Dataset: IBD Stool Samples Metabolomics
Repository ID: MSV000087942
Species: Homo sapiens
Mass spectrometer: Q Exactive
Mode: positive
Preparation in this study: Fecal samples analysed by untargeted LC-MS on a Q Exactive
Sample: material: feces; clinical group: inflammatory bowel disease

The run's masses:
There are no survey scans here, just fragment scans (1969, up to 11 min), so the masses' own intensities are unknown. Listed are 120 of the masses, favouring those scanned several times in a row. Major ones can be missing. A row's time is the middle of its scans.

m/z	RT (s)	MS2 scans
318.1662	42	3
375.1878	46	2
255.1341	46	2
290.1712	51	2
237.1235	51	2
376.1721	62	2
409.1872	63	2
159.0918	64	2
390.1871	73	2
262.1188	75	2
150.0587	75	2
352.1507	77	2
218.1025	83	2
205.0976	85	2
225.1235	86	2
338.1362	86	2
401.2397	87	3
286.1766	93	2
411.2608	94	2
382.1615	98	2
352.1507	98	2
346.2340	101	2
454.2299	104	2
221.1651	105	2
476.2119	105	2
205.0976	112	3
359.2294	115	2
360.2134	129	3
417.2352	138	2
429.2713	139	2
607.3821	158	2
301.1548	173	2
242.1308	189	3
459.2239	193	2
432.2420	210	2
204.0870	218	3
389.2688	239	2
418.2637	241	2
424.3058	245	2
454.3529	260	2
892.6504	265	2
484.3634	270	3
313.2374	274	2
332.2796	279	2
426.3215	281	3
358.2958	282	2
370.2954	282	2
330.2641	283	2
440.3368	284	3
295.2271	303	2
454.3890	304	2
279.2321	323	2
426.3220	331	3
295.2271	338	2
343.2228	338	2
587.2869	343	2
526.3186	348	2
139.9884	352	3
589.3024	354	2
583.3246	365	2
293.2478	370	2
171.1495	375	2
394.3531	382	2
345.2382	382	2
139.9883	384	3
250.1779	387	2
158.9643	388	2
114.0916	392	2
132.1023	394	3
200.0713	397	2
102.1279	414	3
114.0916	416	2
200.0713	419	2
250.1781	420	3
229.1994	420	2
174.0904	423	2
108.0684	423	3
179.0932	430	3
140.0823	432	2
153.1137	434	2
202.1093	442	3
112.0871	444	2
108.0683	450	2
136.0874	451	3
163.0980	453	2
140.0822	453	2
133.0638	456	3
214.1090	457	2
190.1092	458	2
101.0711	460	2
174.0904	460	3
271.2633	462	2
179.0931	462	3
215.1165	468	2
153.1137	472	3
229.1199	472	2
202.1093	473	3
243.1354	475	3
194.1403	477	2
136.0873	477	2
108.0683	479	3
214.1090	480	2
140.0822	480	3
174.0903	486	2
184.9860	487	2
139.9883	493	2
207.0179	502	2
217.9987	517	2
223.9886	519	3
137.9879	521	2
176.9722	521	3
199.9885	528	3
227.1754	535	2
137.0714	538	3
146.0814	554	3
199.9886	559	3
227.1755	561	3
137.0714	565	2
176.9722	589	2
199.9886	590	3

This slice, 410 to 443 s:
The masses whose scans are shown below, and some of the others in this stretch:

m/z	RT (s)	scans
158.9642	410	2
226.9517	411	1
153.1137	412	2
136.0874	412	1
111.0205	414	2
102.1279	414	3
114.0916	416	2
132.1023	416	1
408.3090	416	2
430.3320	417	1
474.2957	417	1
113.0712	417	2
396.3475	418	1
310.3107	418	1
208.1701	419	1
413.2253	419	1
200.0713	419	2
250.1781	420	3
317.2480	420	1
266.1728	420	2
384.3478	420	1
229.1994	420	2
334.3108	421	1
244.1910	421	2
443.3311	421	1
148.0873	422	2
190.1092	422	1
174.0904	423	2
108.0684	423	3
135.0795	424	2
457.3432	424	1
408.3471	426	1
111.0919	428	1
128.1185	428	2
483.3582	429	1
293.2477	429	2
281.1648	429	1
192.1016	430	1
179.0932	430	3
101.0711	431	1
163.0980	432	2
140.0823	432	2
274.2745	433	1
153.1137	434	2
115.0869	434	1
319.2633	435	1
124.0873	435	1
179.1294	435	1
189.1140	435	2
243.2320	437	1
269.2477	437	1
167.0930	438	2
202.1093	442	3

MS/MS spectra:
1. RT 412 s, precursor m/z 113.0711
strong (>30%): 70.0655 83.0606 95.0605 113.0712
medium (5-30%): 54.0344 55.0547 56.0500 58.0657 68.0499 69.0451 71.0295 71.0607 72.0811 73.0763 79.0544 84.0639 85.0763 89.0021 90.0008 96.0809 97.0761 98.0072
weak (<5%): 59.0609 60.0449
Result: The ion is C5H9N2O+. Estimated probability 1.00.
Fragment ions: m/z 54.0344 C3H4N+ (C2H5NO lost); m/z 55.0547 C4H7+ (CH2N2O lost); m/z 56.0500 C3H6N+ (C2H3NO lost); m/z 58.0657 C3H8N+ (C2HNO lost); m/z 59.0609 C2H7N2+ (C3H2O lost); m/z 60.0449 C2H6NO+ (C3H3N lost); m/z 68.0499 C4H6N+ (CH3NO lost); m/z 69.0451 C3H5N2+ (C2H4O lost); m/z 70.0655 C4H8N+ (HNCO lost); m/z 71.0607 C3H7N2+ (C2H2O lost); m/z 83.0606 C4H7N2+ (CH2O lost); m/z 85.0763 C4H9N2+ (CO lost); m/z 95.0605 C5H7N2+ (H2O lost); m/z 113.0712 C5H9N2O+ (precursor)

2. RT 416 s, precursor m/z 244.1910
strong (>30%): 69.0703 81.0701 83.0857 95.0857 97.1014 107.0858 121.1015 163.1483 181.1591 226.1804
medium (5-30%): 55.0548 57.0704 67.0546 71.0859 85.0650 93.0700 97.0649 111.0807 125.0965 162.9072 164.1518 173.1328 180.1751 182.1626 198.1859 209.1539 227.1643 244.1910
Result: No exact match. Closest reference: Brassylic acid, O=C(O)CCCCCCCCCCCC(=O)O ([M+H]+ 245.1747), shifted by -0.9840 (+HN -O). So [M+H]+ of C13H25NO3. Most simply O replaced by NH (such as acid to amide), position undetermined. Treat the relationship as a lead only.
Fragment ions: m/z 55.0548 C4H7+; m/z 57.0704 C4H9+; m/z 67.0546 C5H7+; m/z 69.0703 C5H9+; m/z 71.0859 C5H11+; m/z 81.0701 C6H9+; m/z 83.0857 C6H11+; m/z 85.0650 C5H9O+; m/z 93.0700 C7H9+; m/z 95.0857 C7H11+; m/z 97.0649 C6H9O+; m/z 97.1014 C7H13+; m/z 107.0858 C8H11+; m/z 111.0807 C7H11O+; m/z 121.1015 C9H13+; m/z 125.0965 C8H13O+; m/z 163.1483 C12H19+; m/z 173.1328 C13H17+; m/z 180.1751 C12H22N+ (CH2O2 + H2O lost); m/z 181.1591 C12H21O+ (CH5NO2 lost); m/z 198.1859 C12H24NO+ (CH2O2 lost); m/z 209.1539 C13H21O2+ (H2O + NH3 lost); m/z 226.1804 C13H24NO2+ (H2O lost); m/z 227.1643 C13H23O3+ (NH3 lost); m/z 244.1910 C13H26NO3+ (precursor)

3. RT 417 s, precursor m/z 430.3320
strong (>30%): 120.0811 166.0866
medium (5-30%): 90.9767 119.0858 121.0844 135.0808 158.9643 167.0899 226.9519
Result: Tentatively the lipid FA 18:1 amide of phenylalanine (C27H43NO3, [M+H]+). Estimated probability 0.52.
Fragment ions: m/z 119.0858 C9H11+; m/z 120.0811 C8H10N+; m/z 135.0808 C9H11O+; m/z 166.0866 C9H12NO2+

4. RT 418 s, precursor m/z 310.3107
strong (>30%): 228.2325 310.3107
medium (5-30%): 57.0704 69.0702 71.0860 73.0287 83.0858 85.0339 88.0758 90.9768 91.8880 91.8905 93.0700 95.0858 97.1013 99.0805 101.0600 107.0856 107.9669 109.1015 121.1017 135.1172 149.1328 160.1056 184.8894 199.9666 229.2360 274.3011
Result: The ion is C20H40NO+. Estimated probability 0.95.
Fragment ions: m/z 57.0704 C4H9+; m/z 69.0702 C5H9+; m/z 71.0860 C5H11+; m/z 83.0858 C6H11+; m/z 88.0758 C4H10NO+; m/z 93.0700 C7H9+; m/z 95.0858 C7H11+; m/z 97.1013 C7H13+; m/z 99.0805 C6H11O+; m/z 107.0856 C8H11+; m/z 109.1015 C8H13+; m/z 121.1017 C9H13+; m/z 135.1172 C10H15+; m/z 149.1328 C11H17+; m/z 228.2325 C14H30NO+ (C6H10 lost); m/z 310.3107 C20H40NO+ (precursor)

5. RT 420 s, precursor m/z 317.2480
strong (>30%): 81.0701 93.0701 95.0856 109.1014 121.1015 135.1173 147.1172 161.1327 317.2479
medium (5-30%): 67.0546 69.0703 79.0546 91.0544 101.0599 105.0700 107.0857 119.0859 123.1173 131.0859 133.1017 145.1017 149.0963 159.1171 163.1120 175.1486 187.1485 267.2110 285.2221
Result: Tentatively the lipid FA 20:5 methyl ester (C21H32O2, [M+H]+). Estimated probability 0.57.
Fragment ions: m/z 67.0546 C5H7+; m/z 69.0703 C5H9+; m/z 79.0546 C6H7+; m/z 81.0701 C6H9+; m/z 91.0544 C7H7+; m/z 93.0701 C7H9+; m/z 95.0856 C7H11+; m/z 101.0599 C5H9O2+; m/z 105.0700 C8H9+; m/z 107.0857 C8H11+; m/z 109.1014 C8H13+; m/z 119.0859 C9H11+; m/z 121.1015 C9H13+; m/z 123.1173 C9H15+; m/z 131.0859 C10H11+; m/z 133.1017 C10H13+; m/z 135.1173 C10H15+; m/z 145.1017 C11H13+; m/z 147.1172 C11H15+; m/z 149.0963 C10H13O+; m/z 159.1171 C12H15+; m/z 161.1327 C12H17+; m/z 163.1120 C11H15O+; m/z 175.1486 C13H19+; m/z 187.1485 C14H19+; m/z 267.2110 C20H27+; m/z 285.2221 C20H29O+ (CH4O lost); m/z 317.2479 C21H33O2+ (precursor)

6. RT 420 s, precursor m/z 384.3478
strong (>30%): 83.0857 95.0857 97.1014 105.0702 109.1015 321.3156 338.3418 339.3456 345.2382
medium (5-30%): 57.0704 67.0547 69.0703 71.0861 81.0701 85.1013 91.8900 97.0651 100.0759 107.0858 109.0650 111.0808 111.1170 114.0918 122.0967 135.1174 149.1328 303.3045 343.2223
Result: C23H46NO3+; most likely C23H45NO3 as [M+H]+. No structure assigned. Estimated probability 0.95.
Fragment ions: m/z 57.0704 C4H9+; m/z 67.0547 C5H7+; m/z 69.0703 C5H9+; m/z 71.0861 C5H11+; m/z 81.0701 C6H9+; m/z 83.0857 C6H11+; m/z 85.1013 C6H13+; m/z 95.0857 C7H11+; m/z 97.0651 C6H9O+; m/z 97.1014 C7H13+; m/z 100.0759 C5H10NO+; m/z 105.0702 C8H9+; m/z 107.0858 C8H11+; m/z 109.0650 C7H9O+; m/z 109.1015 C8H13+; m/z 111.0808 C7H11O+; m/z 111.1170 C8H15+; m/z 114.0918 C6H12NO+; m/z 122.0967 C8H12N+; m/z 135.1174 C10H15+; m/z 149.1328 C11H17+; m/z 303.3045 C22H39+; m/z 321.3156 C22H41O+ (CH5NO2 lost); m/z 338.3418 C22H44NO+ (CH2O2 lost)

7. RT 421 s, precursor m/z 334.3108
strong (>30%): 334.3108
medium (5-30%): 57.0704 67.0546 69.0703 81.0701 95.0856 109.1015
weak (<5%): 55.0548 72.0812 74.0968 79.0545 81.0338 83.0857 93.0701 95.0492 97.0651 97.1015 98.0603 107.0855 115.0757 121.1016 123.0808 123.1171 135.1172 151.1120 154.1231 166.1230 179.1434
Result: The ion is C22H40NO+. Estimated probability 1.00.
Fragment ions: m/z 55.0548 C4H7+; m/z 57.0704 C4H9+; m/z 67.0546 C5H7+; m/z 69.0703 C5H9+; m/z 72.0812 C4H10N+; m/z 74.0968 C4H12N+; m/z 79.0545 C6H7+; m/z 81.0338 C5H5O+; m/z 81.0701 C6H9+; m/z 83.0857 C6H11+; m/z 93.0701 C7H9+; m/z 95.0492 C6H7O+; m/z 95.0856 C7H11+; m/z 97.0651 C6H9O+; m/z 97.1015 C7H13+; m/z 98.0603 C5H8NO+; m/z 107.0855 C8H11+; m/z 109.1015 C8H13+; m/z 121.1016 C9H13+; m/z 123.0808 C8H11O+; m/z 123.1171 C9H15+; m/z 135.1172 C10H15+; m/z 151.1120 C10H15O+; m/z 154.1231 C9H16NO+; m/z 166.1230 C10H16NO+; m/z 179.1434 C12H19O+; m/z 334.3108 C22H40NO+ (precursor)

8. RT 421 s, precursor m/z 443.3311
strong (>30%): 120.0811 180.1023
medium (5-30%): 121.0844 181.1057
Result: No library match. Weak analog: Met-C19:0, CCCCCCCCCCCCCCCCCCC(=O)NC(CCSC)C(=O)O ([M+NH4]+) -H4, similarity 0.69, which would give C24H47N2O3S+. No confident formula. Low-mass fragments fit 120.0811 C8H10N+. Possible markers: 120.0811 (phenylalanine immonium).

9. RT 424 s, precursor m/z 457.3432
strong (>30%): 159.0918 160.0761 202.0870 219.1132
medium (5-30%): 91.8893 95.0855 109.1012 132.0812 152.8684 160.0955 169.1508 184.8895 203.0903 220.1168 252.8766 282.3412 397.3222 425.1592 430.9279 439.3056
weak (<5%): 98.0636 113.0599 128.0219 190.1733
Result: C28H45N2O3+; most likely C28H44N2O3 as [M+H]+. No structure assigned. Estimated probability 0.96. Likely class: Carboxylic acids and derivatives.
Chance of each structure for C28H44N2O3 [M+H]+: CCCCCCCCCCCCCCCC(=O)NC(Cc1c[nH]c2ccccc12)C(=O)OC (in silico) (21%); something else (79%)
Fragment ions: m/z 95.0855 C7H11+; m/z 109.1012 C8H13+; m/z 113.0599 C6H9O2+; m/z 132.0812 C9H10N+; m/z 159.0918 C10H11N2+; m/z 160.0761 C10H10NO+; m/z 202.0870 C12H12NO2+; m/z 219.1132 C12H15N2O2+; m/z 397.3222 C26H41N2O+ (C2H4O2 lost)

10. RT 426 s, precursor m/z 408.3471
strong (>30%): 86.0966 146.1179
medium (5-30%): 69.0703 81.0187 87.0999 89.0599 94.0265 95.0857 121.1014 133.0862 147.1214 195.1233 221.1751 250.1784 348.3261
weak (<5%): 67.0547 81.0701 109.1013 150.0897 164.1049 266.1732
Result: C25H46NO3+; most likely C25H45NO3 as [M+H]+. No structure assigned. Estimated probability 0.86.
Fragment ions: m/z 67.0547 C5H7+; m/z 69.0703 C5H9+; m/z 81.0701 C6H9+; m/z 86.0966 C5H12N+; m/z 95.0857 C7H11+; m/z 109.1013 C8H13+; m/z 121.1014 C9H13+; m/z 146.1179 C7H16NO2+; m/z 348.3261 C23H42NO+ (C2H4O2 lost)

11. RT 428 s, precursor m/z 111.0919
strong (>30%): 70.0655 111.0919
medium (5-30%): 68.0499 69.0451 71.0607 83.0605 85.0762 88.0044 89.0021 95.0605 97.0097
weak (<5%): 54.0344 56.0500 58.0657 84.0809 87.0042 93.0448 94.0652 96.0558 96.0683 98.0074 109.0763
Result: The ion is C6H11N2+. Estimated probability 1.00.
Fragment ions: m/z 54.0344 C3H4N+ (C3H7N lost); m/z 56.0500 C3H6N+ (C3H5N lost); m/z 58.0657 C3H8N+ (C3H3N lost); m/z 68.0499 C4H6N+ (C2H5N lost); m/z 69.0451 C3H5N2+ (C3H6 lost); m/z 70.0655 C4H8N+ (C2H3N lost); m/z 71.0607 C3H7N2+ (C3H4 lost); m/z 83.0605 C4H7N2+ (C2H4 lost); m/z 84.0809 C5H10N+ (HCN lost); m/z 85.0762 C4H9N2+ (C2H2 lost); m/z 94.0652 C6H8N+ (NH3 lost); m/z 95.0605 C5H7N2+ (CH4 lost); m/z 111.0919 C6H11N2+ (precursor)

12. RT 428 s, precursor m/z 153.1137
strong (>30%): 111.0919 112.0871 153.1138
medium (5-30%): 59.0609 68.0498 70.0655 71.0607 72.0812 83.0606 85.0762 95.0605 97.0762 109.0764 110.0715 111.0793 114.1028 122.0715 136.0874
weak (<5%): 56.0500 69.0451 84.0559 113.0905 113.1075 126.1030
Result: The ion is C7H13N4+. Estimated probability 1.00.
Fragment ions: m/z 56.0500 C3H6N+ (C4H7N3 lost); m/z 59.0609 C2H7N2+ (C5H6N2 lost); m/z 68.0498 C4H6N+ (C3H7N3 lost); m/z 69.0451 C3H5N2+ (C4H8N2 lost); m/z 70.0655 C4H8N+ (C3H5N3 lost); m/z 71.0607 C3H7N2+ (C4H6N2 lost); m/z 72.0812 C4H10N+ (C3H3N3 lost); m/z 83.0606 C4H7N2+ (C3H6N2 lost); m/z 84.0559 C3H6N3+ (C4H7N lost); m/z 85.0762 C4H9N2+ (C3H4N2 lost); m/z 95.0605 C5H7N2+ (C2H6N2 lost); m/z 97.0762 C5H9N2+ (C2H4N2 lost); m/z 109.0764 C6H9N2+ (CH4N2 lost); m/z 110.0715 C5H8N3+ (C2H5N lost); m/z 111.0919 C6H11N2+ (CH2N2 lost); m/z 112.0871 C5H10N3+ (C2H3N lost); m/z 113.1075 C6H13N2+ (CN2 lost); m/z 114.1028 C5H12N3+ (C2HN lost); m/z 122.0715 C6H8N3+ (CH5N lost); m/z 126.1030 C6H12N3+ (HCN lost); m/z 136.0874 C7H10N3+ (NH3 lost); m/z 153.1138 C7H13N4+ (precursor)

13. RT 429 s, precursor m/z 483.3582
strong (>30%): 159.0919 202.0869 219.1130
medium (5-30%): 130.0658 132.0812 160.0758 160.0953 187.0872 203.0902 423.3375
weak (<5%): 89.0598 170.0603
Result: Tentatively the lipid FA 18:1 amide of tryptophan methyl ester (C30H46N2O3, [M+H]+). Estimated probability 0.65.
Fragment ions: m/z 130.0658 C9H8N+; m/z 132.0812 C9H10N+; m/z 159.0919 C10H11N2+; m/z 160.0758 C10H10NO+; m/z 170.0603 C11H8NO+; m/z 187.0872 C11H11N2O+; m/z 202.0869 C12H12NO2+; m/z 219.1130 C12H15N2O2+; m/z 423.3375 C28H43N2O+ (C2H4O2 lost)

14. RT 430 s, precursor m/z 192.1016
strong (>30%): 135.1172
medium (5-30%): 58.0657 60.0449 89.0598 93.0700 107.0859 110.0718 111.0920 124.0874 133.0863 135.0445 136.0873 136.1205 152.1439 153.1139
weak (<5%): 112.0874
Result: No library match. No confident formula. Low-mass fragments fit 136.0873 C7H10N3+, 124.0874 C6H10N3+, 111.0920 C6H11N2+, 107.0859 C8H11+, 93.0700 C7H9+, 60.0449 C2H6NO+, 58.0657 C3H8N+.

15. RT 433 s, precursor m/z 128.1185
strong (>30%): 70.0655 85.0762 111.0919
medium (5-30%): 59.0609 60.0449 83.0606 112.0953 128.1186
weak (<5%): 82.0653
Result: The ion is C6H14N3+. Estimated probability 1.00.
Chance of each structure for C6H13N3 [M+H]+: 2-(2-methyl-4,5-dihydroimidazol-1-yl)ethanamine, CC1=NCCN1CCN (10%); something else (90%)
Fragment ions: m/z 59.0609 C2H7N2+ (C4H7N lost); m/z 70.0655 C4H8N+ (C2H6N2 lost); m/z 82.0653 C5H8N+ (CH6N2 lost); m/z 83.0606 C4H7N2+ (C2H7N lost); m/z 85.0762 C4H9N2+ (C2H5N lost); m/z 111.0919 C6H11N2+ (NH3 lost); m/z 128.1186 C6H14N3+ (precursor)

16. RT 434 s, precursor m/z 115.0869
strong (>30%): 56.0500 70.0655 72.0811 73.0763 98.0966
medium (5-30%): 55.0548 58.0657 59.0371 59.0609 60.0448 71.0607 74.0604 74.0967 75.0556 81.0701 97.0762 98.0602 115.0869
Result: C5H11N2O+; most likely C5H10N2O as [M+H]+. No structure assigned. Estimated probability 0.90.
Fragment ions: m/z 55.0548 C4H7+ (CH4N2O lost); m/z 56.0500 C3H6N+ (C2H5NO lost); m/z 58.0657 C3H8N+ (C2H3NO lost); m/z 59.0609 C2H7N2+ (C3H4O lost); m/z 60.0448 C2H6NO+ (C3H5N lost); m/z 70.0655 C4H8N+ (CH3NO lost); m/z 71.0607 C3H7N2+ (C2H4O lost); m/z 72.0811 C4H10N+ (HNCO lost); m/z 73.0763 C3H9N2+ (C2H2O lost); m/z 74.0604 C3H8NO+ (C2H3N lost); m/z 75.0556 C2H7N2O+ (C3H4 lost); m/z 97.0762 C5H9N2+ (H2O lost); m/z 98.0602 C5H8NO+ (NH3 lost); m/z 115.0869 C5H11N2O+ (precursor)

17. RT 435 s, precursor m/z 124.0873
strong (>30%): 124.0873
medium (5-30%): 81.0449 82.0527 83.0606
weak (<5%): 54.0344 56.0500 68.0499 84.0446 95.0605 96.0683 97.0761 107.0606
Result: The ion is C6H10N3+. Estimated probability 1.00.
Fragment ions: m/z 54.0344 C3H4N+ (C3H6N2 lost); m/z 56.0500 C3H6N+ (C3H4N2 lost); m/z 68.0499 C4H6N+ (C2H4N2 lost); m/z 81.0449 C4H5N2+ (C2H5N lost); m/z 83.0606 C4H7N2+ (C2H3N lost); m/z 95.0605 C5H7N2+ (CH3N lost); m/z 97.0761 C5H9N2+ (HCN lost); m/z 107.0606 C6H7N2+ (NH3 lost); m/z 124.0873 C6H10N3+ (precursor)

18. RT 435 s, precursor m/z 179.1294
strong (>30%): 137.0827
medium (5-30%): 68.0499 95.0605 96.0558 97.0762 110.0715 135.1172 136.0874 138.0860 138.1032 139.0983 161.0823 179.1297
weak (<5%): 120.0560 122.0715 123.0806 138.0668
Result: The ion is C9H15N4+. Estimated probability 1.00.
Fragment ions: m/z 68.0499 C4H6N+; m/z 95.0605 C5H7N2+ (C4H8N2 lost); m/z 96.0558 C4H6N3+ (C5H9N lost); m/z 97.0762 C5H9N2+ (C4H6N2 lost); m/z 110.0715 C5H8N3+ (C4H7N lost); m/z 120.0560 C6H6N3+ (C3H9N lost); m/z 122.0715 C6H8N3+ (C3H7N lost); m/z 136.0874 C7H10N3+ (C2H5N lost); m/z 137.0827 C6H9N4+ (C3H6 lost); m/z 138.1032 C7H12N3+ (C2H3N lost); m/z 139.0983 C6H11N4+ (C3H4 lost); m/z 179.1297 C9H15N4+ (precursor)

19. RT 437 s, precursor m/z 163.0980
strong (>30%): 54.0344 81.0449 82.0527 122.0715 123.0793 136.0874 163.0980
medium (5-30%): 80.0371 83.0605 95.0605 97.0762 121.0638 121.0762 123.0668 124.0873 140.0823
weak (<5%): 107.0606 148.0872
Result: The ion is C8H11N4+. Estimated probability 1.00.
Fragment ions: m/z 54.0344 C3H4N+; m/z 81.0449 C4H5N2+ (C4H6N2 lost); m/z 83.0605 C4H7N2+ (C4H4N2 lost); m/z 95.0605 C5H7N2+ (C3H4N2 lost); m/z 97.0762 C5H9N2+ (C3H2N2 lost); m/z 107.0606 C6H7N2+ (C2H4N2 lost); m/z 121.0638 C6H7N3+•; m/z 121.0762 C7H9N2+ (CH2N2 lost); m/z 122.0715 C6H8N3+ (C2H3N lost); m/z 123.0668 C5H7N4+ (C3H4 lost); m/z 123.0793 C6H9N3+•; m/z 124.0873 C6H10N3+ (C2HN lost); m/z 136.0874 C7H10N3+ (HCN lost); m/z 163.0980 C8H11N4+ (precursor)

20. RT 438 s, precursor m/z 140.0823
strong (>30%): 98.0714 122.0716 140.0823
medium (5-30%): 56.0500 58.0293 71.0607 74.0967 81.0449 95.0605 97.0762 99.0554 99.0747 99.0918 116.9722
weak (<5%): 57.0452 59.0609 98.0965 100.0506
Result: The ion is C6H10N3O+. Estimated probability 0.99.
Fragment ions: m/z 56.0500 C3H6N+ (C3H4N2O lost); m/z 57.0452 C2H5N2+ (C4H5NO lost); m/z 58.0293 C2H4NO+ (C4H6N2 lost); m/z 59.0609 C2H7N2+ (C4H3NO lost); m/z 71.0607 C3H7N2+ (C3H3NO lost); m/z 81.0449 C4H5N2+ (C2H5NO lost); m/z 95.0605 C5H7N2+ (CH3NO lost); m/z 97.0762 C5H9N2+ (HNCO lost); m/z 98.0714 C4H8N3+ (C2H2O lost); m/z 99.0554 C4H7N2O+ (C2H3N lost); m/z 100.0506 C3H6N3O+ (C3H4 lost); m/z 122.0716 C6H8N3+ (H2O lost); m/z 140.0823 C6H10N3O+ (precursor)

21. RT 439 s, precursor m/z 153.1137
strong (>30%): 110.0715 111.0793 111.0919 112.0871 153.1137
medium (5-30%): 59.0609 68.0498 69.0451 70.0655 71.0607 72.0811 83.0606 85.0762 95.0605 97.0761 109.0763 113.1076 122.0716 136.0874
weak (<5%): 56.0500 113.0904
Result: The ion is C7H13N4+. Estimated probability 1.00.
Fragment ions: m/z 56.0500 C3H6N+ (C4H7N3 lost); m/z 59.0609 C2H7N2+ (C5H6N2 lost); m/z 68.0498 C4H6N+ (C3H7N3 lost); m/z 69.0451 C3H5N2+ (C4H8N2 lost); m/z 70.0655 C4H8N+ (C3H5N3 lost); m/z 71.0607 C3H7N2+ (C4H6N2 lost); m/z 72.0811 C4H10N+ (C3H3N3 lost); m/z 83.0606 C4H7N2+ (C3H6N2 lost); m/z 85.0762 C4H9N2+ (C3H4N2 lost); m/z 95.0605 C5H7N2+ (C2H6N2 lost); m/z 97.0761 C5H9N2+ (C2H4N2 lost); m/z 109.0763 C6H9N2+ (CH4N2 lost); m/z 110.0715 C5H8N3+ (C2H5N lost); m/z 111.0919 C6H11N2+ (CH2N2 lost); m/z 112.0871 C5H10N3+ (C2H3N lost); m/z 113.1076 C6H13N2+ (CN2 lost); m/z 122.0716 C6H8N3+ (CH5N lost); m/z 136.0874 C7H10N3+ (NH3 lost); m/z 153.1137 C7H13N4+ (precursor)

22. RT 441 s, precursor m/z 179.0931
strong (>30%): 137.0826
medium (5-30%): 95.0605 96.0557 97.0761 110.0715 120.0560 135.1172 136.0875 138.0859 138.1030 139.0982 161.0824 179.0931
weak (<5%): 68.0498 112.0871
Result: The ion is C8H11N4O+. Estimated probability 0.96.
Fragment ions: m/z 68.0498 C4H6N+; m/z 95.0605 C5H7N2+ (C3H4N2O lost); m/z 96.0557 C4H6N3+ (C4H5NO lost); m/z 97.0761 C5H9N2+ (C3H2N2O lost); m/z 110.0715 C5H8N3+ (C3H3NO lost); m/z 112.0871 C5H10N3+ (C3HNO lost); m/z 120.0560 C6H6N3+ (C2H5NO lost); m/z 136.0875 C7H10N3+ (HNCO lost); m/z 137.0826 C6H9N4+ (C2H2O lost); m/z 161.0824 C8H9N4+ (H2O lost); m/z 179.0931 C8H11N4O+ (precursor)

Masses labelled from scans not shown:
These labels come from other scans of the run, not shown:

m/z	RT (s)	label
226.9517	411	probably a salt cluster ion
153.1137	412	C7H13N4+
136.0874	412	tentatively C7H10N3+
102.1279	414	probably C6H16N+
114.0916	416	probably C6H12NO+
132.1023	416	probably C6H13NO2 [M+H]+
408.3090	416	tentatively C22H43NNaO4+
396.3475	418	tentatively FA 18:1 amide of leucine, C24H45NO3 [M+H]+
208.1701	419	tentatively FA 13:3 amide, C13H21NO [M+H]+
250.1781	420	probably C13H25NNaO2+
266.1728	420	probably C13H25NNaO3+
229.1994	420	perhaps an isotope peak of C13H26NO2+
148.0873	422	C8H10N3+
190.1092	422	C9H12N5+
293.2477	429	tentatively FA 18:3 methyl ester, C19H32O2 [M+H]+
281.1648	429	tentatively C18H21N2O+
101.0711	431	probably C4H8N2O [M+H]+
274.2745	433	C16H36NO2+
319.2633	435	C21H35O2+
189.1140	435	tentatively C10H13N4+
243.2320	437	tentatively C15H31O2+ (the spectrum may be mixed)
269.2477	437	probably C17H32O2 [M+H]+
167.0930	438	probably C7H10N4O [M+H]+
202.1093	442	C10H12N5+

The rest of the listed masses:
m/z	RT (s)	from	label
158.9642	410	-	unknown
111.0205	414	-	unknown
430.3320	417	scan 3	tentatively FA 18:1 amide of phenylalanine, C27H43NO3 [M+H]+
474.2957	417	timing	probably [M+2Na-H]+ of the molecule that gives 430.3320 (tentatively FA 18:1 amide of phenylalanine)
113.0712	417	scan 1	C5H9N2O+
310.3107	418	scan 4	C20H40NO+
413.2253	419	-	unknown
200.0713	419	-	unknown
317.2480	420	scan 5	tentatively FA 20:5 methyl ester, C21H32O2 [M+H]+
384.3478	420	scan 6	probably C23H45NO3 [M+H]+
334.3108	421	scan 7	C22H40NO+
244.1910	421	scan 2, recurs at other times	probably C13H25NO3 [M+H]+ (perhaps background, or a peak's tail)
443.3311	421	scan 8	unknown
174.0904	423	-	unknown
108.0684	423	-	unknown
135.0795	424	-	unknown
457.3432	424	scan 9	probably C28H44N2O3 [M+H]+
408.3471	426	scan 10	probably C25H45NO3 [M+H]+
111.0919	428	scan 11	C6H11N2+
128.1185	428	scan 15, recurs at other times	C6H14N3+ (perhaps background, or a peak's tail)
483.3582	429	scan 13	tentatively FA 18:1 amide of tryptophan methyl ester, C30H46N2O3 [M+H]+
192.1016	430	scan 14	unknown
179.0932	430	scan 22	C8H11N4O+
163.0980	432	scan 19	C8H11N4+
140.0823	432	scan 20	C6H10N3O+
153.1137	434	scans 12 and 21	C7H13N4+
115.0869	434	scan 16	probably C5H10N2O [M+H]+
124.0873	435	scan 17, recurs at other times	C6H10N3+ (perhaps background, or a peak's tail)
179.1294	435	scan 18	C9H15N4+

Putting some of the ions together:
- At 417 s, 2 masses probably come from one molecule, tentatively FA 18:1 amide of phenylalanine (C27H43NO3): 430.3320 [M+H]+ and 474.2957 [M+2Na-H]+.